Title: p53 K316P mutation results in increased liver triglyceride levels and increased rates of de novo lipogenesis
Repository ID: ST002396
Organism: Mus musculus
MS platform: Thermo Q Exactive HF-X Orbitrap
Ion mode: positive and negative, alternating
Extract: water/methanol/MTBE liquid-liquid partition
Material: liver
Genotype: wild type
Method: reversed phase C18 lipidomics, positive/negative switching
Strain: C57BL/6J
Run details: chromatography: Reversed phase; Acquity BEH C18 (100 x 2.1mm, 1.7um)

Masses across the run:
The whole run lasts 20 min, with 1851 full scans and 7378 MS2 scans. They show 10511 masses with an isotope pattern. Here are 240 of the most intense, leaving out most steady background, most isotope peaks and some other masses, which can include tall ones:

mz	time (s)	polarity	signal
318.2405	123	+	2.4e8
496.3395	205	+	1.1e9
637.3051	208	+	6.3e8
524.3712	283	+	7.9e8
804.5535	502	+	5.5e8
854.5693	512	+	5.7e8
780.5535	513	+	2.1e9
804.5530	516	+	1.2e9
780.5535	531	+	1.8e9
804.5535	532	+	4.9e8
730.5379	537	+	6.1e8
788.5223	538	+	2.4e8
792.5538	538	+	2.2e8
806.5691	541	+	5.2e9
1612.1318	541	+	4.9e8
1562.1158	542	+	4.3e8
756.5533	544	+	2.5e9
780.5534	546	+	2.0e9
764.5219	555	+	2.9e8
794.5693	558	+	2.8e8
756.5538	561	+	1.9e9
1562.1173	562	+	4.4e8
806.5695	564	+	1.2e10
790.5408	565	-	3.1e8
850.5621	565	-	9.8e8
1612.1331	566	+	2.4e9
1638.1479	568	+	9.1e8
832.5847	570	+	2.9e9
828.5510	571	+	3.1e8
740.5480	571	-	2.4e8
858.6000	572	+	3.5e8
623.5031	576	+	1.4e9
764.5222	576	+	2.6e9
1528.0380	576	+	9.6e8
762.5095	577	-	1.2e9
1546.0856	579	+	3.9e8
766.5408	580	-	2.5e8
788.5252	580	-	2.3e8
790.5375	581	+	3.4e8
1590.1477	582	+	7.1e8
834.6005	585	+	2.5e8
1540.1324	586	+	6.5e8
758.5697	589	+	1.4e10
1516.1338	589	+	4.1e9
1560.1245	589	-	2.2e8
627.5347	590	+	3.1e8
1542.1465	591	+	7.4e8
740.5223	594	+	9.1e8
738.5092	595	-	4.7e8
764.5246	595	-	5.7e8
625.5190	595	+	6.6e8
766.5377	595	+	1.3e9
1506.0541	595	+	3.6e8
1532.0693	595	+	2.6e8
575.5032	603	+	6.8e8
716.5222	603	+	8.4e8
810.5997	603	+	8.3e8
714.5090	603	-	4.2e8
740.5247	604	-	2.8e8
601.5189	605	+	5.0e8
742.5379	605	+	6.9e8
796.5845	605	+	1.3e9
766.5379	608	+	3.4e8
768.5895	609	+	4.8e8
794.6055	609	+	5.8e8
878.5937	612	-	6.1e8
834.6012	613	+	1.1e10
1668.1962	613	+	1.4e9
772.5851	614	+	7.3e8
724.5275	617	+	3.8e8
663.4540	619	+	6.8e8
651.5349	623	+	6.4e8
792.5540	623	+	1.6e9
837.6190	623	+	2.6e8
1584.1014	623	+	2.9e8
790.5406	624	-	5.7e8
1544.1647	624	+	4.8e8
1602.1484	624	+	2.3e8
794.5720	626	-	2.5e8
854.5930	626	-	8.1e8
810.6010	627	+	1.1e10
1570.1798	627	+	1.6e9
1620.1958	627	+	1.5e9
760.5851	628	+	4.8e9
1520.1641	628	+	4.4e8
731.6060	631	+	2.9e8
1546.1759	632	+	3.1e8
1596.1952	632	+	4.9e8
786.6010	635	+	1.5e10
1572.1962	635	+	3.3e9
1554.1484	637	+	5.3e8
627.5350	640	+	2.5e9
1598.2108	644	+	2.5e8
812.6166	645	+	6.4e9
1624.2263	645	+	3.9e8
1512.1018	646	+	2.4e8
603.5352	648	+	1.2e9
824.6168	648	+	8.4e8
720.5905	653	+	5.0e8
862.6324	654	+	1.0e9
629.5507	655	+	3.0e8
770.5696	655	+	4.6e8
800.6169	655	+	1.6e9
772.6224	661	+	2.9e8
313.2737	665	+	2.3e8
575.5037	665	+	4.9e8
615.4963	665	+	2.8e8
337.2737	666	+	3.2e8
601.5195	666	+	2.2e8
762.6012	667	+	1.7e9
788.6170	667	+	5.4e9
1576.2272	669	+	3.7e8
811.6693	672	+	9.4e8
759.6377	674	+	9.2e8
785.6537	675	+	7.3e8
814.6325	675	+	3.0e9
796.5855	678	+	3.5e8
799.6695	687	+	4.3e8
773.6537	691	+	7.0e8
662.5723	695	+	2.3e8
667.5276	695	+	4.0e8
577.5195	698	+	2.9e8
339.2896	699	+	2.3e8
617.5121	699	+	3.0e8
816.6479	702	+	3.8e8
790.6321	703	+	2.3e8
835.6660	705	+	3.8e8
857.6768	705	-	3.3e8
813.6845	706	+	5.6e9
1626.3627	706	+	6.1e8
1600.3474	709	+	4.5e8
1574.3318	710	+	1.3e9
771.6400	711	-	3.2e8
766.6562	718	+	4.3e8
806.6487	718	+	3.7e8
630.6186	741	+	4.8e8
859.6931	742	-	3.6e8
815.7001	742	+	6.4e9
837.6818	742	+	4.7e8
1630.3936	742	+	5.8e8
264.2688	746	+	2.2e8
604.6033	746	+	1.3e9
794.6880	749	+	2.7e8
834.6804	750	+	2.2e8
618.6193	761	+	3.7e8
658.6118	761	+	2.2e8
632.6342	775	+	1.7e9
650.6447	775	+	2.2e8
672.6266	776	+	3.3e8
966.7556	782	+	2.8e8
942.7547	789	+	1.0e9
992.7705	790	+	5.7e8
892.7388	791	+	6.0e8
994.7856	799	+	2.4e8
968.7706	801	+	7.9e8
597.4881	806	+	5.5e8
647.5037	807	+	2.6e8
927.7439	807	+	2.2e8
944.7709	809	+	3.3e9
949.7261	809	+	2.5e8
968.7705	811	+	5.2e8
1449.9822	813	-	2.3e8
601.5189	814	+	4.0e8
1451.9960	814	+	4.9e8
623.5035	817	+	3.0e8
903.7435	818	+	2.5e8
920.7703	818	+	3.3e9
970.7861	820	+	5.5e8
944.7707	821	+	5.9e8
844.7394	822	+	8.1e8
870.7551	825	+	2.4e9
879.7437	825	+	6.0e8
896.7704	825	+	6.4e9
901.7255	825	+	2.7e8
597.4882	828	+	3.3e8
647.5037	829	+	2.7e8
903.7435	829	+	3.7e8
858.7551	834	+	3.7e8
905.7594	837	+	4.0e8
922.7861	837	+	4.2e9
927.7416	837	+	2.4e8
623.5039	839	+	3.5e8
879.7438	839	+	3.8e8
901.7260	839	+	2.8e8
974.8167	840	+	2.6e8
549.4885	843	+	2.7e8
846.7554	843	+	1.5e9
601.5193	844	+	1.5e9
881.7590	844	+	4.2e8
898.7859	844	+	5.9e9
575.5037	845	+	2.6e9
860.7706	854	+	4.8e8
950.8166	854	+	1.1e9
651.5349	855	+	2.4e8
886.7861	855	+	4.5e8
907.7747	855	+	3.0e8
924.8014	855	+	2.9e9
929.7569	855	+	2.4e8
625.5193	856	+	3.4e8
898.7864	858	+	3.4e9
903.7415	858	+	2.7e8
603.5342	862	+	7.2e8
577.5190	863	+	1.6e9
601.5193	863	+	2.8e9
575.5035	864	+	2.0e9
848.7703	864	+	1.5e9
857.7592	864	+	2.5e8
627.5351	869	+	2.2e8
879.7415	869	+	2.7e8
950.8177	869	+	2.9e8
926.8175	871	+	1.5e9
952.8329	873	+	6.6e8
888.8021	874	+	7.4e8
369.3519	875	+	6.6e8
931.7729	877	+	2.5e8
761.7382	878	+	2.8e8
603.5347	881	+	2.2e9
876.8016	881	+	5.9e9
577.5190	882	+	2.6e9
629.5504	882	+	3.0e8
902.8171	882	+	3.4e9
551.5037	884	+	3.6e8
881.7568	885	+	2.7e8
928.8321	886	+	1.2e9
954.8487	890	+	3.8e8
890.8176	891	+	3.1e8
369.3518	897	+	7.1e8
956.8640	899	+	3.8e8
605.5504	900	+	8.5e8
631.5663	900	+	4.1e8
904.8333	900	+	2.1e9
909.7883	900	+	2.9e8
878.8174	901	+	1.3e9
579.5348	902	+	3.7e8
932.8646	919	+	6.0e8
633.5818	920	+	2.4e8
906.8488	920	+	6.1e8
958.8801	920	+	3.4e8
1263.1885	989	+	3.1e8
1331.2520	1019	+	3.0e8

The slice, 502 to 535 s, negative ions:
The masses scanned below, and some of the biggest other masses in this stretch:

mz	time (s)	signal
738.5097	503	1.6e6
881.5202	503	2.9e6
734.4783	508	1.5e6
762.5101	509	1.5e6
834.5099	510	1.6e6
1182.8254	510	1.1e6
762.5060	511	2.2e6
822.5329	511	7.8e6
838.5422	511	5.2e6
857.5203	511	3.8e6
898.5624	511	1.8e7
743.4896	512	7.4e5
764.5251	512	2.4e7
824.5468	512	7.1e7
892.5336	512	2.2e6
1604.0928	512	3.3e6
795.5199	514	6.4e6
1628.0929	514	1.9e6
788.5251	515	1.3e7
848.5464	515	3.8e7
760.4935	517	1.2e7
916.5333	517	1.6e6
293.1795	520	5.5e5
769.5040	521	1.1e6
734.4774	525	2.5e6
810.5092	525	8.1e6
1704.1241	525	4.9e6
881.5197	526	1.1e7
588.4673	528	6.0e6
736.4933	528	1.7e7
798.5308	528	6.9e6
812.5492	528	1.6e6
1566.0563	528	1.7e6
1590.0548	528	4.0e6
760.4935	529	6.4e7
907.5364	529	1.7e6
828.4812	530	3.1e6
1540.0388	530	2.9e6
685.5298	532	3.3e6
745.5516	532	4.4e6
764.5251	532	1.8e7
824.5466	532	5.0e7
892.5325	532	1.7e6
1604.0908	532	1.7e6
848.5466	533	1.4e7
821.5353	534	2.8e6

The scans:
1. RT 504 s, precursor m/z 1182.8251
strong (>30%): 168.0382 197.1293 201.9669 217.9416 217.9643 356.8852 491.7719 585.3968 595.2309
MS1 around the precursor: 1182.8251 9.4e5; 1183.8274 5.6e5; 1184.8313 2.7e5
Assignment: Ion formula probably C62H108N11O11-. This ion alone may not settle the call. Some main peaks are unassigned, so the spectrum may be mixed.

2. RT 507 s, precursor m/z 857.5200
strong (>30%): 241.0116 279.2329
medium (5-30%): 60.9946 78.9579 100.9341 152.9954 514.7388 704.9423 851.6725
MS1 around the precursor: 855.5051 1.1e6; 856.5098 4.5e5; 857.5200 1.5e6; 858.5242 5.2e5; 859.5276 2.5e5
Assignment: Lipid: PI 18:2_18:2 (C45H79O13P, [M-H]-). Double-bond positions are not determined.
Annotated peaks: 241.0116: C6H10O8P-; 279.2329: C18H31O2-

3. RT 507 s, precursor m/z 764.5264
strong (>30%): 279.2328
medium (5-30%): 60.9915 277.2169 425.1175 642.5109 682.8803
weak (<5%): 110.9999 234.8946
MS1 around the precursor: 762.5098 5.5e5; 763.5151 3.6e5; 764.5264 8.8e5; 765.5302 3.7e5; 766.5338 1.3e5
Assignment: Composition C43H75NO8P-; not identified further. This ion alone may not settle the call.
Annotated peaks: 279.2328: C18H31O2-

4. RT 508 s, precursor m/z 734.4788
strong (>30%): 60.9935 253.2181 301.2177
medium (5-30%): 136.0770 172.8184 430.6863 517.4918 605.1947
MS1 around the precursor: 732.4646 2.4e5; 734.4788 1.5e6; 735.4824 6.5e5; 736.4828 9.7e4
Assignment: Ion formula probably C41H69NO8P-.
Annotated peaks: 60.9935: CHO3-; 136.0770: C8H10NO-; 253.2181: C16H29O2-; 301.2177: C20H29O2-

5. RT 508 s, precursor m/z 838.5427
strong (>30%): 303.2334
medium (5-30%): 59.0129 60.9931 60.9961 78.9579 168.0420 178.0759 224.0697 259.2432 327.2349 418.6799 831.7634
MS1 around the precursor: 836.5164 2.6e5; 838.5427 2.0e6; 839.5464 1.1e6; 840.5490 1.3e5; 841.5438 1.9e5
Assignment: Likely formula C49H78NO8P ([M-H]-, ion C49H77NO8P-). Class: Glycerophospholipids.
Annotated peaks: 60.9931: CHO3-; 224.0697: C7H15NO5P-; 259.2432: C19H31-; 303.2334: C20H31O2-; 327.2349: C22H31O2-
Ranked candidates for C49H78NO8P [M-H]-: 0.20 CCC=CCC=CCC=CCC=CCC=CCC=CCCC(=O)OC(COC(=O)CCCCCCC=CCC=CCC=CCC=CCC)COP(=O)(O)OCCN(C)C; 0.18 CCC=CCC=CCC=CCC=CCC=CCC=CCCC(=O)OCC(COP(=O)(O)OCCN(C)C)OC(=O)CCCCCCC=CCC=CCC=CCC=CCC; 0.62 something else

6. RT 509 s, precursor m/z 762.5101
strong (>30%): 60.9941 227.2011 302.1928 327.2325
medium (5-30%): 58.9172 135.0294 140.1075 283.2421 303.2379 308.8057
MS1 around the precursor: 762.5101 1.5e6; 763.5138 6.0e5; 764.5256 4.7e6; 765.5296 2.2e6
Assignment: Composition C43H73NO8P-; not identified further. This scan alone may not settle the call.

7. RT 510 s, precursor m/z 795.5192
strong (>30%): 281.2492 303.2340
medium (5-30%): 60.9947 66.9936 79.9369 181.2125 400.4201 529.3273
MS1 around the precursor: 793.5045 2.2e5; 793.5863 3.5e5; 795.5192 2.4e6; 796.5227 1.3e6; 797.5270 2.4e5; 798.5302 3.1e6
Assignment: Ion formula probably C44H76O10P-.
Annotated peaks: 281.2492: C18H33O2-; 303.2340: C20H31O2-

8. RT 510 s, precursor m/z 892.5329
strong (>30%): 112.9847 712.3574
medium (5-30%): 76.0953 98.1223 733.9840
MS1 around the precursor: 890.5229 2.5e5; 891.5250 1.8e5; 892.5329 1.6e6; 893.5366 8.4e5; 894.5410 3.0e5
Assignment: Ion formula probably C46H80NNaO12P-. This ion alone may not settle the call.

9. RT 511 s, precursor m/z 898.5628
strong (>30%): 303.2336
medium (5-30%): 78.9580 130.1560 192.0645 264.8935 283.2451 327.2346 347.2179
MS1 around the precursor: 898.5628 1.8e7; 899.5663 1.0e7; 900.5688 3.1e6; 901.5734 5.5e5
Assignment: Likely the lipid PC 42:10 (C50H80NO8P, [M+HCOO]-).
Annotated peaks: 283.2451: C21H31-; 303.2336: C20H31O2-; 327.2346: C22H31O2-

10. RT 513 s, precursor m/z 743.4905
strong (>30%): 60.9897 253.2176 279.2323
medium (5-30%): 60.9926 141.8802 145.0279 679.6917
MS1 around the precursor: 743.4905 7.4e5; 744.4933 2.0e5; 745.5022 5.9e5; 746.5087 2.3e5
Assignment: Composition C40H72O10P-; not identified further. This scan alone may not settle the call.

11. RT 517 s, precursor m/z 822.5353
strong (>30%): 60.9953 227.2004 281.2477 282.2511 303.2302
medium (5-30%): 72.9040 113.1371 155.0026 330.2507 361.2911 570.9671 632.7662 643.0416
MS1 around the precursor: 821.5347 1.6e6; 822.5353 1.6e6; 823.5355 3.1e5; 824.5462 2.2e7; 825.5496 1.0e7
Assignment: Composition C46H78O10P-; not identified further. The selected precursor is its M+1 isotope peak.

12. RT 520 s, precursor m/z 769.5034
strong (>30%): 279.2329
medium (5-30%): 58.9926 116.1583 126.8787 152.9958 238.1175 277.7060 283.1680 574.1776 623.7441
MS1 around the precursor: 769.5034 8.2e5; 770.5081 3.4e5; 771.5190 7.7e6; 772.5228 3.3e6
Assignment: [M-H]- of PG 18:2_18:2, C42H75O10P (rule-based lipid annotation).
Annotated peaks: 152.9958: C3H6O5P-; 279.2329: C18H31O2-; 283.1680: C12H28O5P-

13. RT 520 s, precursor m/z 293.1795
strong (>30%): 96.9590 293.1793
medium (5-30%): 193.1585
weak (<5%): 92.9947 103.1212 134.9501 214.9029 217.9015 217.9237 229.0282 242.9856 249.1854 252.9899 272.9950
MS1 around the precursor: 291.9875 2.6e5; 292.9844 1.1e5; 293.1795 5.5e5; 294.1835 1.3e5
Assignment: Likely formula C14H30O4S ([M-H]-, ion C14H29O4S-).

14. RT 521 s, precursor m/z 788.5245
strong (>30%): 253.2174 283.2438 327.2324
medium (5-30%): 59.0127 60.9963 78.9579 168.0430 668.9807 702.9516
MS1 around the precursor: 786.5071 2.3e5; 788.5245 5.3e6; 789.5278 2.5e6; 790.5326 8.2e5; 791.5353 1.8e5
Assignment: Likely formula C45H76NO8P ([M-H]-, ion C45H75NO8P-). Class: Glycerophospholipids.
Annotated peaks: 168.0430: C4H11NO4P-; 253.2174: C16H29O2-; 283.2438: C21H31-; 327.2324: C15H36O5P-
Ranked candidates for C45H76NO8P [M-H]-: 0.25 CCC=CCC=CCC=CCC=CCC=CCC=CCCC(=O)OC(COC(=O)CCCCCCCC=CCCCCCC)COP(=O)(O)OCCN(C)C; 0.20 CCC=CCC=CCC=CCC=CCC=CCC=CCCC(=O)OCC(COP(=O)(O)OCCN(C)C)OC(=O)CCCCCCCC=CCCCCCC; 0.55 something else

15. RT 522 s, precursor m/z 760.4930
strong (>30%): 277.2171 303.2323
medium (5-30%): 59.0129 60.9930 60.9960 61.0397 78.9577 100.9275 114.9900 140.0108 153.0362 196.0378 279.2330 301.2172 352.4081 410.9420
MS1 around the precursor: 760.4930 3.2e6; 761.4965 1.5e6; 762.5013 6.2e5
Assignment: phosphatidylethanolamine; PE 18:3_20:4; C43H72NO8P; [M-H]-.
Annotated peaks: 60.9930: CHO3-; 196.0378: C5H11NO5P-; 277.2171: C18H29O2-; 279.2330: C18H31O2-; 301.2172: C20H29O2-

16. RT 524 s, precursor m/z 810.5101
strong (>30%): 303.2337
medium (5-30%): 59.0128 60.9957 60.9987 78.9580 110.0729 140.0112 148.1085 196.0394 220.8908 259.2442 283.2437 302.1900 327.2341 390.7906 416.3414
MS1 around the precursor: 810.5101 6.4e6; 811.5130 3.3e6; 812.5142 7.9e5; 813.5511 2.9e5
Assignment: Lipid: PE 20:4_22:6 (C47H74NO8P, [M-H]-).
Annotated peaks: 140.0112: C6H4O4-•; 196.0394: C5H11NO5P-; 259.2442: C19H31-; 283.2437: C21H31-; 302.1900: C15H29NO3P-; 303.2337: C20H31O2-; 327.2341: C22H31O2-; 416.3414: C23H46NO5-

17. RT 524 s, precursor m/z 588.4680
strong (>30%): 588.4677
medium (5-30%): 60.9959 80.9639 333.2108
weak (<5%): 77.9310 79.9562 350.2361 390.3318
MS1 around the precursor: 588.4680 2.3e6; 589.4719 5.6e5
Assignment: Likely formula C33H67NO5S ([M-H]-, ion C33H66NO5S-).

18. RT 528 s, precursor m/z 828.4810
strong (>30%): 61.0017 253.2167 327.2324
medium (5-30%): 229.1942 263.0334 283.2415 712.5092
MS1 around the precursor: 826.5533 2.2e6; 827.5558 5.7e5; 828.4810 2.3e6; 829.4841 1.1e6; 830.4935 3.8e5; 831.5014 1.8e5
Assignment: Elutes with scan 15, and together they fit one molecule, C43H72NO8P, as [M-H]- there and [M-H+HCOONa]- here. Likely the lipid PE 38:7 (C43H72NO8P, [M-H+HCOONa]-). This ion alone may not settle the call.
Annotated peaks: 253.2167: C14H30NaO2-

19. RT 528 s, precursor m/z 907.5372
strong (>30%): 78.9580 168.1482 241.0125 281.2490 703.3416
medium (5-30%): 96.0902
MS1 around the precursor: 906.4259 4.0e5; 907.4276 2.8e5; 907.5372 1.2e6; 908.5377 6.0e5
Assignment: Likely formula C49H81O13P ([M-H]-, ion C49H80O13P-).

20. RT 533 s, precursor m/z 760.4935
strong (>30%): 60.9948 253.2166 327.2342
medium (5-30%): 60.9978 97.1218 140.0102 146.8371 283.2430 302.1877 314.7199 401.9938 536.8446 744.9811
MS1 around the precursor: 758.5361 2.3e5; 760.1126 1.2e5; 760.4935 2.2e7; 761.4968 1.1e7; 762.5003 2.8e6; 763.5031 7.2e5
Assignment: Composition C43H71NO8P-; not identified further. This scan alone may not settle the call.

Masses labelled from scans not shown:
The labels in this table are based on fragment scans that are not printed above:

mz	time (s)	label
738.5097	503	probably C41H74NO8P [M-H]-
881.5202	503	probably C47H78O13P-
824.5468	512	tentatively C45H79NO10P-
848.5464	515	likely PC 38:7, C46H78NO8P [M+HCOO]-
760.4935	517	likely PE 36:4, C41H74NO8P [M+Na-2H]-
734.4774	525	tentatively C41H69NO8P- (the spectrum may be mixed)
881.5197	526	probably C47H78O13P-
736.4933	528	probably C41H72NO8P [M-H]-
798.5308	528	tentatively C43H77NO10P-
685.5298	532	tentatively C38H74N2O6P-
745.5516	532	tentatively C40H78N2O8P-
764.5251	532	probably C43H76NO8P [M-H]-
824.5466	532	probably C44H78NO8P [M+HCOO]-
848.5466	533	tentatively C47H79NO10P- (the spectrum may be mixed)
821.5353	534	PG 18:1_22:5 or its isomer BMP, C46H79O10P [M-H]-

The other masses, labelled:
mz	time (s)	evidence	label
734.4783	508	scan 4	tentatively C41H69NO8P-
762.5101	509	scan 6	probably C43H73NO8P-
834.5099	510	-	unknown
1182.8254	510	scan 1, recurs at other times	tentatively C62H108N11O11- (the spectrum may be mixed) (perhaps background, or a peak's tail)
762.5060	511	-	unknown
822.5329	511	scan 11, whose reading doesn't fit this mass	unknown
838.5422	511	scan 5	probably C49H78NO8P [M-H]-
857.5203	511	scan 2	PI 18:2_18:2, C45H79O13P [M-H]-
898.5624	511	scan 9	likely PC 42:10, C50H80NO8P [M+HCOO]-
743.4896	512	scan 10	probably C40H72O10P-
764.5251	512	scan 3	probably C43H75NO8P-
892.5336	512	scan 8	tentatively C46H80NNaO12P-
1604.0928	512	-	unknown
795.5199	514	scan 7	tentatively C44H76O10P-
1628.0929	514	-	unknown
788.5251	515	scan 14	probably C45H76NO8P [M-H]-
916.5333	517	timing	probably [M+HCOO+HCOONa]- of the molecule that gives 848.5464 (likely PC 38:7)
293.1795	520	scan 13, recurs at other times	probably C14H30O4S [M-H]- (perhaps background, or a peak's tail)
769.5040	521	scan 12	PG 18:2_18:2 or its isomer BMP, C42H75O10P [M-H]-
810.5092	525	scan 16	PE 20:4_22:6, C47H74NO8P [M-H]-
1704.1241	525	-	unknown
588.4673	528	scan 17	probably C33H67NO5S [M-H]-
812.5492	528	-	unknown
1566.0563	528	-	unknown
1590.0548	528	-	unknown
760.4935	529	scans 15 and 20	PE 18:3_20:4, C43H72NO8P [M-H]-
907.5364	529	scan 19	probably C49H81O13P [M-H]-
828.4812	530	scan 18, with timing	probably [M-H+HCOONa]- of the molecule that gives 760.4935 (PE 18:3_20:4)
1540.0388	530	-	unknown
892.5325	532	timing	probably [M+HCOO+HCOONa]- of the molecule that gives 824.5466 (C44H78NO8P)
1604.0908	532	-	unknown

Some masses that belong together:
- At 515 s, 2 masses probably come from one molecule, likely PC 38:7 (C46H78NO8P): 848.5464 [M+HCOO]- and 916.5333 [M+HCOO+HCOONa]-.
- At 529 s, 2 masses probably come from one molecule, PE 18:3_20:4 (C43H72NO8P): 760.4935 [M-H]- and 828.4812 [M-H+HCOONa]-.
- At 532 s, 2 masses probably come from one molecule, C44H78NO8P: 824.5466 [M+HCOO]- and 892.5325 [M+HCOO+HCOONa]-.